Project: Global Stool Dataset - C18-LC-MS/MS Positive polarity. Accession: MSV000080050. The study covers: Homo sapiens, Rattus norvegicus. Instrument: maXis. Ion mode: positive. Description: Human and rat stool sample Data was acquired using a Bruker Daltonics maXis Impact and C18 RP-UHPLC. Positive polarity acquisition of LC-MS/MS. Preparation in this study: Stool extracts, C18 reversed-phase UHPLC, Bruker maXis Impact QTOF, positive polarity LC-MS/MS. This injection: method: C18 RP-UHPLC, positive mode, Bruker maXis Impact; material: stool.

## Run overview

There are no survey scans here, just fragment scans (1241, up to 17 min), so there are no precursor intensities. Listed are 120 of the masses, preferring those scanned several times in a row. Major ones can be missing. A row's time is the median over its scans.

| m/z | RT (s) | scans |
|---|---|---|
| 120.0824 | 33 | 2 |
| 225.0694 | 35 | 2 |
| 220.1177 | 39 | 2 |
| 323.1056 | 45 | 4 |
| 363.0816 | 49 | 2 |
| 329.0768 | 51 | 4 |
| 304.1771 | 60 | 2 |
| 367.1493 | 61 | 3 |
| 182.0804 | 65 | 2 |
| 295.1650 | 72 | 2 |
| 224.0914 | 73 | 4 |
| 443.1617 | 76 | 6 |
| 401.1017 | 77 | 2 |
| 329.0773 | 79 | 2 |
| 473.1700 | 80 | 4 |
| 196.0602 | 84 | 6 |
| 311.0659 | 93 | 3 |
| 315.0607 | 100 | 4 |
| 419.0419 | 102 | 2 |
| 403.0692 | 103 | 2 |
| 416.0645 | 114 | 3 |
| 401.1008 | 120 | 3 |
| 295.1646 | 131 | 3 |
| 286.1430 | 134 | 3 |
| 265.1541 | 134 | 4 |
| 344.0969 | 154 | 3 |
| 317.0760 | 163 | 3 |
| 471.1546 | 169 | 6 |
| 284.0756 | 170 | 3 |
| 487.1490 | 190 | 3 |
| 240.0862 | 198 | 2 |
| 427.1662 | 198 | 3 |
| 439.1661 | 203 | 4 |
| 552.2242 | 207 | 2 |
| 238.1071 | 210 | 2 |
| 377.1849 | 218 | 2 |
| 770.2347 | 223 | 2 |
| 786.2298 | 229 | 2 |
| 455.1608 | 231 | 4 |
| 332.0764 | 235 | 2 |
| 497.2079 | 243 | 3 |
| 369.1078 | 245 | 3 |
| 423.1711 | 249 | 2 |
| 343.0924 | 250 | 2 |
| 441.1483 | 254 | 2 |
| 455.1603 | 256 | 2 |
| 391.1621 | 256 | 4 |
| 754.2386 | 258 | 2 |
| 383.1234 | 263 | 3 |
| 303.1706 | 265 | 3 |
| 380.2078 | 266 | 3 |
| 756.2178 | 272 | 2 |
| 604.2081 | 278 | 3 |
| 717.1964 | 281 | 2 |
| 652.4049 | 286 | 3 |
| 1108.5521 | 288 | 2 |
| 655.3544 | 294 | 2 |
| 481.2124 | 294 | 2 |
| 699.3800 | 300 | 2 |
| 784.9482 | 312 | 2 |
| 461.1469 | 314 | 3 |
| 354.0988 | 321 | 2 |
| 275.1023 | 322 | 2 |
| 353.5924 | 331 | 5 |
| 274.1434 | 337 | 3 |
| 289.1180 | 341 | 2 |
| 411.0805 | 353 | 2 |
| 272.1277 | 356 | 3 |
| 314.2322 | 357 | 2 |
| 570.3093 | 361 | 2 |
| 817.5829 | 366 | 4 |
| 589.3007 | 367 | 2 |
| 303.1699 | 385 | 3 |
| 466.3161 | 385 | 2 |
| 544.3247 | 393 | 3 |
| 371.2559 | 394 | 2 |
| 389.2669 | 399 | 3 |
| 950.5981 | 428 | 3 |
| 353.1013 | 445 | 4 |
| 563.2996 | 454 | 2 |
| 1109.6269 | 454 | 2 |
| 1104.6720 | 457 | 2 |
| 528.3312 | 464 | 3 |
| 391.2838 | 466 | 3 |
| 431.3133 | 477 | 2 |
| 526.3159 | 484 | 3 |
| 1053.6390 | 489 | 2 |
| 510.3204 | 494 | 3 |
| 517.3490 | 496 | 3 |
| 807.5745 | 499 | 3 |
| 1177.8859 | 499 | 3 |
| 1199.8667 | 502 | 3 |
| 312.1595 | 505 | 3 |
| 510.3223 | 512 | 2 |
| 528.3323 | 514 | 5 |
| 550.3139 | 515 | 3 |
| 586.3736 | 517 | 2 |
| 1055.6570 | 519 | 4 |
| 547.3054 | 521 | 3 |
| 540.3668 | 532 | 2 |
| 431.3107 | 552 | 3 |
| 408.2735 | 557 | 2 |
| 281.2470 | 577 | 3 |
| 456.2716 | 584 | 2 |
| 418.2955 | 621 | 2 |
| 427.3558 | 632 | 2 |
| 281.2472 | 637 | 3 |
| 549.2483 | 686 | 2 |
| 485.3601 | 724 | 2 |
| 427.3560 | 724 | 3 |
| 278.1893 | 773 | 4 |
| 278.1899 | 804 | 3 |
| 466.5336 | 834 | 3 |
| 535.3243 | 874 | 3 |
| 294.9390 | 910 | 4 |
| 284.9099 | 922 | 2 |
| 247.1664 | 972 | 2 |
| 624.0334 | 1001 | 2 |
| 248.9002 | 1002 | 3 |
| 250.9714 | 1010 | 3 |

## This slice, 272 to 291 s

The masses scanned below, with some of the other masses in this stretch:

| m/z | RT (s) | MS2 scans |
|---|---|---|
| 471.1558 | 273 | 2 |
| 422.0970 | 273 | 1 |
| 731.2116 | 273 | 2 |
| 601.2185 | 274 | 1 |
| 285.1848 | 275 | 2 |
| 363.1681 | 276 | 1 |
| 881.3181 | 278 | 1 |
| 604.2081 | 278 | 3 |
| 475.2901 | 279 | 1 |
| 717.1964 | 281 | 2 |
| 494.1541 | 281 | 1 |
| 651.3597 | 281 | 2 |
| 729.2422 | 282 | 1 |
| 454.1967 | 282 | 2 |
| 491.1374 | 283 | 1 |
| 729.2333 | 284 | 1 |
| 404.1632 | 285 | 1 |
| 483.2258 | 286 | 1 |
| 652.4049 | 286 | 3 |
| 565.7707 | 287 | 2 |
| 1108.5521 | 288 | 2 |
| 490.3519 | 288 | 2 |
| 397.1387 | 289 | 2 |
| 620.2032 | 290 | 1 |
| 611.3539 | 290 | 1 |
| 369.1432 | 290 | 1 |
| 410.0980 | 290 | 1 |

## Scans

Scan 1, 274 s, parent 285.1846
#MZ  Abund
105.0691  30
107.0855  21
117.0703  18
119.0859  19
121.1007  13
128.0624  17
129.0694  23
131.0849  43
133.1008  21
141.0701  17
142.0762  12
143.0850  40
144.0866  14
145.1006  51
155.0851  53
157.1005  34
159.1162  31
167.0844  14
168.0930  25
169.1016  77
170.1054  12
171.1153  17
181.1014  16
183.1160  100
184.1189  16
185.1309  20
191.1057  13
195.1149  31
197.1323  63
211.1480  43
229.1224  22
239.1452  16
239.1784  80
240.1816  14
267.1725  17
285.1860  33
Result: Ion formula C19H25O2+; adduct and structure open.
Peak formulas, by exact mass: m/z 285.1860 C19H25O2+ precursor; m/z 267.1725 C19H23O+ (H2O lost); m/z 239.1784 C18H23+ (CH2O2 lost); m/z 229.1224 C15H17O2+ (C4H8 lost); m/z 211.1480 C16H19+ (C3H6O2 lost); m/z 197.1323 C15H17+ (C4H8O2 lost); m/z 191.1057 C12H15O2+ (C7H10 lost); m/z 185.1309 C14H17+; m/z 183.1160 C14H15+; m/z 181.1014 C14H13+; m/z 169.1016 C13H13+; m/z 168.0930 C13H12+•; m/z 167.0844 C13H11+; m/z 159.1162 C12H15+; m/z 157.1005 C12H13+; m/z 155.0851 C12H11+; m/z 145.1006 C11H13+; m/z 143.0850 C11H11+; m/z 141.0701 C11H9+; m/z 133.1008 C10H13+; m/z 131.0849 C10H11+; m/z 129.0694 C10H9+; m/z 128.0624 C10H8+•; m/z 121.1007 C9H13+; m/z 119.0859 C9H11+; m/z 117.0703 C9H9+; m/z 107.0855 C8H11+; m/z 105.0691 C8H9+

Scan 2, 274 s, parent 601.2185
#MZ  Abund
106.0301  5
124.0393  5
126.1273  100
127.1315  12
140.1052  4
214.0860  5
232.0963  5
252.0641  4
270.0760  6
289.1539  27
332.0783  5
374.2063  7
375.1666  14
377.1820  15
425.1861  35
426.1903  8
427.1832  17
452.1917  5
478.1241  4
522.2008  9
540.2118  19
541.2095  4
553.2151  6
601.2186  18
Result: Mass differences fit C6H8O6 to 425.1861. Formula candidates: C33H33N2O9+, score 0.69. The first would be C33H32N2O9 as [M+H]+. If C33H33N2O9+: peaks explained: 425.1861 C27H25N2O3+, 289.1539 C16H21N2O3+, 270.0760 C15H12NO4+, 252.0641 C15H10NO3+, 232.0963 C13H14NO3+, 214.0860 C13H12NO2+, 126.1273 C8H16N+, 124.0393 C6H6NO2+.

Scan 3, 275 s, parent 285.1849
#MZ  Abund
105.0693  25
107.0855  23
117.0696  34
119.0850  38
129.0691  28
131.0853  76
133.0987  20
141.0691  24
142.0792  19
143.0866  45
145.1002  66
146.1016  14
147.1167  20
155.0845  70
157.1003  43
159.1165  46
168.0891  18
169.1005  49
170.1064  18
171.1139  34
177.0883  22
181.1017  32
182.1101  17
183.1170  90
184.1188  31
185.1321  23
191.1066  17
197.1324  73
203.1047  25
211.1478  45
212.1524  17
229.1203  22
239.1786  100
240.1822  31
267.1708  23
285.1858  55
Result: Ion formula C19H25O2+; adduct and structure open.
Peak formulas, by exact mass: m/z 285.1858 C19H25O2+ precursor; m/z 239.1786 C18H23+ (CH2O2 lost); m/z 211.1478 C16H19+ (C3H6O2 lost); m/z 197.1324 C15H17+ (C4H8O2 lost); m/z 191.1066 C12H15O2+ (C7H10 lost); m/z 185.1321 C14H17+; m/z 183.1170 C14H15+; m/z 181.1017 C14H13+; m/z 169.1005 C13H13+; m/z 159.1165 C12H15+; m/z 157.1003 C12H13+; m/z 155.0845 C12H11+; m/z 147.1167 C11H15+; m/z 145.1002 C11H13+; m/z 141.0691 C11H9+; m/z 131.0853 C10H11+; m/z 129.0691 C10H9+; m/z 119.0850 C9H11+; m/z 117.0696 C9H9+; m/z 107.0855 C8H11+; m/z 105.0693 C8H9+

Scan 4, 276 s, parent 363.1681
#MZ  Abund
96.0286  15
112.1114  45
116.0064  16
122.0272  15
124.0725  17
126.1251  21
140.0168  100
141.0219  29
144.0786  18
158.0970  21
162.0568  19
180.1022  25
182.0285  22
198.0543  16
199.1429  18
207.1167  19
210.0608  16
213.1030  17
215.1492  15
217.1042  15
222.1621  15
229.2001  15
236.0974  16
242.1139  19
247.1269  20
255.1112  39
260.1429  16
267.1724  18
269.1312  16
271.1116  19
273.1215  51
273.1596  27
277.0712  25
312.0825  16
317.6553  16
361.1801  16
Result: By mass alone: 158.0970 C11H12N+, 112.1114 C7H14N+.

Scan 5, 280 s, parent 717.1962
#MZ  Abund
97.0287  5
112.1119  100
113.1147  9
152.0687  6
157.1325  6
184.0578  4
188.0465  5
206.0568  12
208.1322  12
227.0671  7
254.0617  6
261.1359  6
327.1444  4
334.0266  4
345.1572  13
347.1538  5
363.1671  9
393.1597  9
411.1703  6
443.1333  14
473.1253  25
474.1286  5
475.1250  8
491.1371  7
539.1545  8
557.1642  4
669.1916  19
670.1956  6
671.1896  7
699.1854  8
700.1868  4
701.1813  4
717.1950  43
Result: Mass differences fit CH4S to 669.1916. By mass alone: 112.1119 C7H14N+.

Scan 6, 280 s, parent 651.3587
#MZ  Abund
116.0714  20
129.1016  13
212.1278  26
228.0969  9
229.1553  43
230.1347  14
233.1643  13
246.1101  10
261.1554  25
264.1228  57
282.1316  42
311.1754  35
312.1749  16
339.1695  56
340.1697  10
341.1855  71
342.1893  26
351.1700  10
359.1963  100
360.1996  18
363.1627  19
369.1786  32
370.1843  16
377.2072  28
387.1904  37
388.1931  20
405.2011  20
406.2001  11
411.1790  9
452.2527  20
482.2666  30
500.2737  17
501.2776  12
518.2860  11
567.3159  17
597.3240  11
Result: Likely formula C32H50N4O10 ([M+H]+, ion C32H51N4O10+).
Peak formulas, by exact mass: m/z 518.2860 C27H40N3O7+; m/z 501.2776 C24H41N2O9+; m/z 500.2737 C27H38N3O6+; m/z 482.2666 C29H38O6+•; m/z 405.2011 C21H29N2O6+; m/z 388.1931 C13H30N3O10+; m/z 387.1904 C21H27N2O5+; m/z 377.2072 C20H29N2O5+; m/z 370.1843 C18H28NO7+; m/z 369.1786 C21H25N2O4+; m/z 359.1963 C20H27N2O4+; m/z 351.1700 C21H23N2O3+; m/z 341.1855 C20H25N2O3+; m/z 339.1695 C20H23N2O3+; m/z 311.1754 C19H23N2O2+; m/z 264.1228 C14H18NO4+; m/z 261.1554 C10H21N4O4+; m/z 233.1643 C14H21N2O+; m/z 229.1553 C11H21N2O3+; m/z 228.0969 C9H14N3O4+; m/z 212.1278 C11H18NO3+; m/z 129.1016 C6H13N2O+
Candidates for C32H50N4O10 [M+H]+, with the chance of each: CC(C)CC(NC(=O)C(Cc1ccccc1)NCC(=O)C(O)C(O)C(O)CO)C(=O)NC(CC(C)C)C(=O)N1CCCC1C(=O)O (in silico): 18%; other: 82%

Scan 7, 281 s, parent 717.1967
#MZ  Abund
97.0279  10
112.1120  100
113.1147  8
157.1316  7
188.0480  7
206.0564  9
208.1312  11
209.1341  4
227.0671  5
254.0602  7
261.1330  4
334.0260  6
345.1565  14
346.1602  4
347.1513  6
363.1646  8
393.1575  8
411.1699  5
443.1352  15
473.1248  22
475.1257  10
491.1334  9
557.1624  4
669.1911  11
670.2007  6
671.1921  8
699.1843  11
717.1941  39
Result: Mass differences fit H2O to 699.1843, CH4S to 669.1911. By mass alone: 112.1120 C7H14N+.

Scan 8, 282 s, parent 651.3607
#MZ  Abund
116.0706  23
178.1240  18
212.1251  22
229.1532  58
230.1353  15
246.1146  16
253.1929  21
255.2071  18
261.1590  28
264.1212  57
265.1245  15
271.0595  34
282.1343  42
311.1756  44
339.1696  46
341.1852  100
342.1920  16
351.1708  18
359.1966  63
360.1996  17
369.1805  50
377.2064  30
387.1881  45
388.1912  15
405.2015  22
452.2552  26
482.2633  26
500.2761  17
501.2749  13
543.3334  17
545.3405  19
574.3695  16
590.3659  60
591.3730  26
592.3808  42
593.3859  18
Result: Likely formula C32H50N4O10 ([M+H]+, ion C32H51N4O10+).
Peak formulas, by exact mass: m/z 590.3659 C31H50N4O7+•; m/z 501.2749 C31H37N2O4+; m/z 500.2761 C27H38N3O6+; m/z 452.2552 C28H36O5+•; m/z 405.2015 C21H29N2O6+; m/z 377.2064 C20H29N2O5+; m/z 369.1805 C21H25N2O4+; m/z 359.1966 C20H27N2O4+; m/z 351.1708 C21H23N2O3+; m/z 342.1920 C17H28NO6+; m/z 341.1852 C20H25N2O3+; m/z 339.1696 C20H23N2O3+; m/z 311.1756 C19H23N2O2+; m/z 282.1343 C14H20NO5+; m/z 261.1590 C15H21N2O2+; m/z 255.2071 C14H27N2O2+; m/z 246.1146 C17H14N2+•; m/z 229.1532 C11H21N2O3+; m/z 212.1251 C9H16N4O2+•; m/z 116.0706 C5H10NO2+
Candidates for C32H50N4O10 [M+H]+, with the chance of each: CC(C)CC(NC(=O)C(Cc1ccccc1)NCC(=O)C(O)C(O)C(O)CO)C(=O)NC(CC(C)C)C(=O)N1CCCC1C(=O)O (in silico): 18%; other: 82%

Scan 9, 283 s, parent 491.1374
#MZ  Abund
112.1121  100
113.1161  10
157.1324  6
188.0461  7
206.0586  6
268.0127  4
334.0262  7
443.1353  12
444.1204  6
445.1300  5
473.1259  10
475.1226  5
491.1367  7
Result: Mass differences fit H2O to 473.1259, CH4S to 443.1353. By mass alone: 112.1121 C7H14N+.

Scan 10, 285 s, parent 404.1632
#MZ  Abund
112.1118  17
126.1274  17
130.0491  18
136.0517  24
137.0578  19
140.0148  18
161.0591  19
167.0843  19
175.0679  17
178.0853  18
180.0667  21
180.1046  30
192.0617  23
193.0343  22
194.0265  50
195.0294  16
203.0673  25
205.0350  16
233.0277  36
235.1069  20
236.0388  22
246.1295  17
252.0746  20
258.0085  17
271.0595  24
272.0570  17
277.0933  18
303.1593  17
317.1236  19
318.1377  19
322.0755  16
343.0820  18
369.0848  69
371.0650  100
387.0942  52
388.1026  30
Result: By mass alone: 130.0491 C5H8NO3+, 126.1274 C8H16N+, 112.1118 C7H14N+.

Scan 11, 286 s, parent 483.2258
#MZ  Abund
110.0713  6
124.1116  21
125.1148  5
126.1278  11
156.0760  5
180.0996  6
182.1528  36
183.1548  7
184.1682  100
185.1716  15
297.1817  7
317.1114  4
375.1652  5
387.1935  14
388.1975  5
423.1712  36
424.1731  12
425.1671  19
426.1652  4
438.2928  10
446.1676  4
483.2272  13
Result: Best formula C23H27FN8O3 as [M+H]+; not identified further.
Peak formulas, by exact mass: m/z 483.2272 C23H28FN8O3+ precursor; m/z 426.1652 C20H21FN7O3+ (C3H7N lost); m/z 423.1712 C22H22FN5O3+•; m/z 375.1652 C19H19N8O+; m/z 317.1114 C12H13N8O3+; m/z 184.1682 C11H22NO+; m/z 156.0760 C6H10N3O2+; m/z 126.1278 C8H16N+; m/z 124.1116 C8H14N+

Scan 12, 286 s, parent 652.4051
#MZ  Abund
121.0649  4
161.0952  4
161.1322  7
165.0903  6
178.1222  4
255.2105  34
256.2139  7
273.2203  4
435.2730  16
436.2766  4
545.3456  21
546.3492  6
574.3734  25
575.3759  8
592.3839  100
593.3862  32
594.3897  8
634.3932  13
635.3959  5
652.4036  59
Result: Likely formula C35H57NO10 ([M+H]+, ion C35H58NO10+).
Peak formulas, by exact mass: m/z 652.4036 C35H58NO10+ precursor; m/z 634.3932 C35H56NO9+ (H2O lost); m/z 592.3839 C33H54NO8+ (C2H4O2 lost); m/z 574.3734 C33H52NO7+ (C2H6O3 lost); m/z 545.3456 C32H49O7+; m/z 435.2730 C25H39O6+; m/z 273.2203 C19H29O+; m/z 255.2105 C19H27+; m/z 178.1222 C11H16NO+; m/z 165.0903 C10H13O2+; m/z 161.1322 C12H17+; m/z 161.0952 C11H13O+; m/z 121.0649 C8H9O+
Candidates for C35H57NO10 [M+H]+, with the chance of each: CC(=O)OC1CC(CO)CNC12OC1CC3C4CCC5CC(OC6OC(CO)C(O)C(O)C6O)CCC5(C)C4CCC3(C)C1C2C (in silico): 21%; other: 79%

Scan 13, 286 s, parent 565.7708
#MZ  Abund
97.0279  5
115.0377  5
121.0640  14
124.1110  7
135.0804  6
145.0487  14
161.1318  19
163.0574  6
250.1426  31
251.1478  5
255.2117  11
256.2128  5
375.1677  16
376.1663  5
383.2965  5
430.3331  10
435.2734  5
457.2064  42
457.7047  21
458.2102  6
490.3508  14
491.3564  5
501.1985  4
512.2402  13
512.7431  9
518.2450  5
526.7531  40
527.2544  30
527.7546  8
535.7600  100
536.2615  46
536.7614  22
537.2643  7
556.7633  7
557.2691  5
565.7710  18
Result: Mass differences fit CH2O to 535.7600. By mass alone: 161.1318 C12H17+, 135.0804 C9H11O+, 124.1110 C8H14N+.

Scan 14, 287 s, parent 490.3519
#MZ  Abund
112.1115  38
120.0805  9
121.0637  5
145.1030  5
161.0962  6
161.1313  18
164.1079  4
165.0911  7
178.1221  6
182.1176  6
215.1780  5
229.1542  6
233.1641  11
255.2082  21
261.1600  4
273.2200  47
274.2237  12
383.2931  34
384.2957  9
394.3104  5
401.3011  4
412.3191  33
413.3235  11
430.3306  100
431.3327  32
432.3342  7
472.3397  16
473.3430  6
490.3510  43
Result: Likely formula C29H47NO5 ([M+H]+, ion C29H48NO5+).
Peak formulas, by exact mass: m/z 490.3510 C29H48NO5+ precursor; m/z 472.3397 C29H46NO4+ (H2O lost); m/z 430.3306 C27H44NO3+ (C2H4O2 lost); m/z 412.3191 C27H42NO2+ (C2H6O3 lost); m/z 394.3104 C27H40NO+; m/z 383.2931 C26H39O2+; m/z 273.2200 C19H29O+; m/z 215.1780 C16H23+; m/z 182.1176 C10H16NO2+; m/z 178.1221 C11H16NO+; m/z 165.0911 C10H13O2+; m/z 161.1313 C12H17+; m/z 161.0962 C11H13O+; m/z 121.0637 C8H9O+; m/z 120.0805 C8H10N+; m/z 112.1115 C7H14N+
Candidates for C29H47NO5 [M+H]+, with the chance of each: CC(=O)OC1CC(CO)CNC12OC1CC3C4CCC5CC(O)CCC5(C)C4CCC3(C)C1C2C (in silico): 15%; CC(=O)OC1CCC2(C)C(CCC3C2CCC2(C)C3CC3OC4(NCC(CO)CC4O)C(C)C32)C1 (in silico): 3%; other: 82%

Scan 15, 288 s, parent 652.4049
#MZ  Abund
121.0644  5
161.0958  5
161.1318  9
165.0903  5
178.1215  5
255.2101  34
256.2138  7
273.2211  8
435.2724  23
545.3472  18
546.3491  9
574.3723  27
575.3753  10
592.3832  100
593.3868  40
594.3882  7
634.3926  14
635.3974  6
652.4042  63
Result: Likely formula C35H57NO10 ([M+H]+, ion C35H58NO10+).
Peak formulas, by exact mass: m/z 652.4042 C35H58NO10+ precursor; m/z 634.3926 C35H56NO9+ (H2O lost); m/z 592.3832 C33H54NO8+ (C2H4O2 lost); m/z 574.3723 C33H52NO7+ (C2H6O3 lost); m/z 545.3472 C32H49O7+; m/z 435.2724 C25H39O6+; m/z 273.2211 C19H29O+; m/z 255.2101 C19H27+; m/z 178.1215 C11H16NO+; m/z 165.0903 C10H13O2+; m/z 161.1318 C12H17+; m/z 161.0958 C11H13O+; m/z 121.0644 C8H9O+
Candidates for C35H57NO10 [M+H]+, with the chance of each: CC(=O)OC1CC(CO)CNC12OC1CC3C4CCC5CC(OC6OC(CO)C(O)C(O)C6O)CCC5(C)C4CCC3(C)C1C2C (in silico): 21%; other: 79%

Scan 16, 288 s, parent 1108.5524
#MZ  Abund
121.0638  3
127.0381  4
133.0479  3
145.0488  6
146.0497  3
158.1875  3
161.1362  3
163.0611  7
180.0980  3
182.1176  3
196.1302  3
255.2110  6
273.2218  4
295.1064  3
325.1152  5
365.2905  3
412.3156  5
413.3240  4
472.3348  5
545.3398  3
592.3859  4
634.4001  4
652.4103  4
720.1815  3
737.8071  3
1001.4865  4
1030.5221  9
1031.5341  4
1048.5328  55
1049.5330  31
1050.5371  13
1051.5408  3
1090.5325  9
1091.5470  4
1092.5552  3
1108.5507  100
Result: [M+H]+ of C52H85NO24; a weak lead is CC(=O)OC1C(C)CNC2C(C)C3C(CC4C5CCC6CC(OC7OC(CO)C(OC8OC(CO)C(O)C(OC9OCC(O)C(O)C9O)C8OC8OC(CO)C(O)C(O)C8O)C(O)C7O)CCC6(C)C5CCC43C)OC21O or something close to it. Class: Steroids and steroid derivatives. A better scan would help confirm this.
Peak formulas, by exact mass: m/z 1108.5507 C52H86NO24+ precursor; m/z 1049.5330 C50H83NO22+•; m/z 1048.5328 C50H82NO22+ (C2H4O2 lost); m/z 1031.5341 C51H83O21+ (CH3NO3 lost); m/z 1030.5221 C50H80NO21+ (C2H6O3 lost); m/z 720.1815 C25H38NO23+; m/z 634.4001 C28H60NO14+; m/z 413.3240 C24H45O5+; m/z 365.2905 C19H41O6+; m/z 273.2218 C19H29O+; m/z 255.2110 C19H27+; m/z 182.1176 C10H16NO2+; m/z 145.0488 C6H9O4+; m/z 127.0381 C6H7O3+; m/z 121.0638 C8H9O+
Candidates for C52H85NO24 [M+H]+, with the chance of each: CC(=O)OC1C(C)CNC2C(C)C3C(CC4C5CCC6CC(OC7OC(CO)C(OC8OC(CO)C(O)C(OC9OCC(O)C(O)C9O)C8OC8OC(CO)C(O)C(O)C8O)C(O)C7O)CCC6(C)C5CCC43C)OC21O: 14%; CC(=O)OC1CC(CO)CNC12OC1CC3C4CCC5CC(OC6OC(CO)C(OC7OC(CO)C(O)C(OC8OCC(O)C(O)C8O)C7OC7OC(CO)C(O)C(O)C7O)C(O)C6O)CCC5(C)C4CCC3(C)C1C2C (in silico): 4%; other: 82%

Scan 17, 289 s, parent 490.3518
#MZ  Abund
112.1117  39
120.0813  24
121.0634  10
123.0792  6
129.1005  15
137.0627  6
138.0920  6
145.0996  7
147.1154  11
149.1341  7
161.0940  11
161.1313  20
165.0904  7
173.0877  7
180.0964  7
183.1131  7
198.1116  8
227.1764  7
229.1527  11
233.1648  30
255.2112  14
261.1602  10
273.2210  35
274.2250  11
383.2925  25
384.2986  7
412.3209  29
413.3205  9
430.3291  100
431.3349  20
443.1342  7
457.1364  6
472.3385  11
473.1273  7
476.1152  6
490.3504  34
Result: Best ion formula, uncertain: C29H48NO5+.
Peak formulas, by exact mass: m/z 490.3504 C29H48NO5+ precursor; m/z 472.3385 C29H46NO4+ (H2O lost); m/z 430.3291 C27H44NO3+ (C2H4O2 lost); m/z 412.3209 C27H42NO2+ (C2H6O3 lost); m/z 383.2925 C26H39O2+; m/z 273.2210 C19H29O+; m/z 255.2112 C19H27+; m/z 198.1116 C10H16NO3+; m/z 165.0904 C10H13O2+; m/z 161.1313 C12H17+; m/z 138.0920 C8H12NO+; m/z 123.0792 C8H11O+; m/z 120.0813 C8H10N+; m/z 112.1117 C7H14N+
Candidates for C29H47NO5 [M+H]+, with the chance of each: CC(=O)OC1CC2C3CCC4C(=O)C(O)CCC4(C)C3CCC2(C)C1C(C)C1NCC(C)CC1O: 8%; CC(=O)OC1CC(CO)CNC12OC1CC3C4CCC5CC(O)CCC5(C)C4CCC3(C)C1C2C (in silico): 4%; other: 88%

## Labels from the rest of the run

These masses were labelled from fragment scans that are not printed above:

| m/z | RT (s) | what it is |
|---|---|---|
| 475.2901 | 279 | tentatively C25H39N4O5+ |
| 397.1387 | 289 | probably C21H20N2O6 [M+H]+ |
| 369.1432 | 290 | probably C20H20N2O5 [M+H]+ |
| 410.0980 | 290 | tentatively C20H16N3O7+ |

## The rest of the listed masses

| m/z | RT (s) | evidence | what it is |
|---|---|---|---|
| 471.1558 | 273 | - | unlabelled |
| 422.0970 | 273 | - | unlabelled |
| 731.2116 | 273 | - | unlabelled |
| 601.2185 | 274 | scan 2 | unlabelled |
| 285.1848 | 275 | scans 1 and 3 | C19H25O2+ |
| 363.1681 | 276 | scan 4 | unlabelled |
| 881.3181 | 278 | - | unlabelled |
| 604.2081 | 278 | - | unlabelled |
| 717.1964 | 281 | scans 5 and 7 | unlabelled |
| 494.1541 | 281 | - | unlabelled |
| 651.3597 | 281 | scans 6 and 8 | probably C32H50N4O10 [M+H]+ |
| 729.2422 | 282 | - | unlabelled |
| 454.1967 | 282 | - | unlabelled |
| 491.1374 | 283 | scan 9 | unlabelled |
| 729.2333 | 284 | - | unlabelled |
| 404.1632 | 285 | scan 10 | unlabelled |
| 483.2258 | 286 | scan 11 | probably C23H27FN8O3 [M+H]+ |
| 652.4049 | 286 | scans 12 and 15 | probably C35H57NO10 [M+H]+ |
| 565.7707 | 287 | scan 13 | unlabelled |
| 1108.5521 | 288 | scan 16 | tentatively CC(=O)OC1C(C)CNC2C(C)C3C(CC4C5CCC6CC(OC7OC(CO)C(OC8OC(CO)C(O)C(OC9OCC(O)C(O)C9O)C8OC8OC(CO)C(O)C(O)C8O)C(O)C7O)CCC6(C)C5CCC43C)OC21O or an isomer, C52H85NO24 [M+H]+ |
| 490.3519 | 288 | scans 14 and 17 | probably C29H47NO5 [M+H]+ |
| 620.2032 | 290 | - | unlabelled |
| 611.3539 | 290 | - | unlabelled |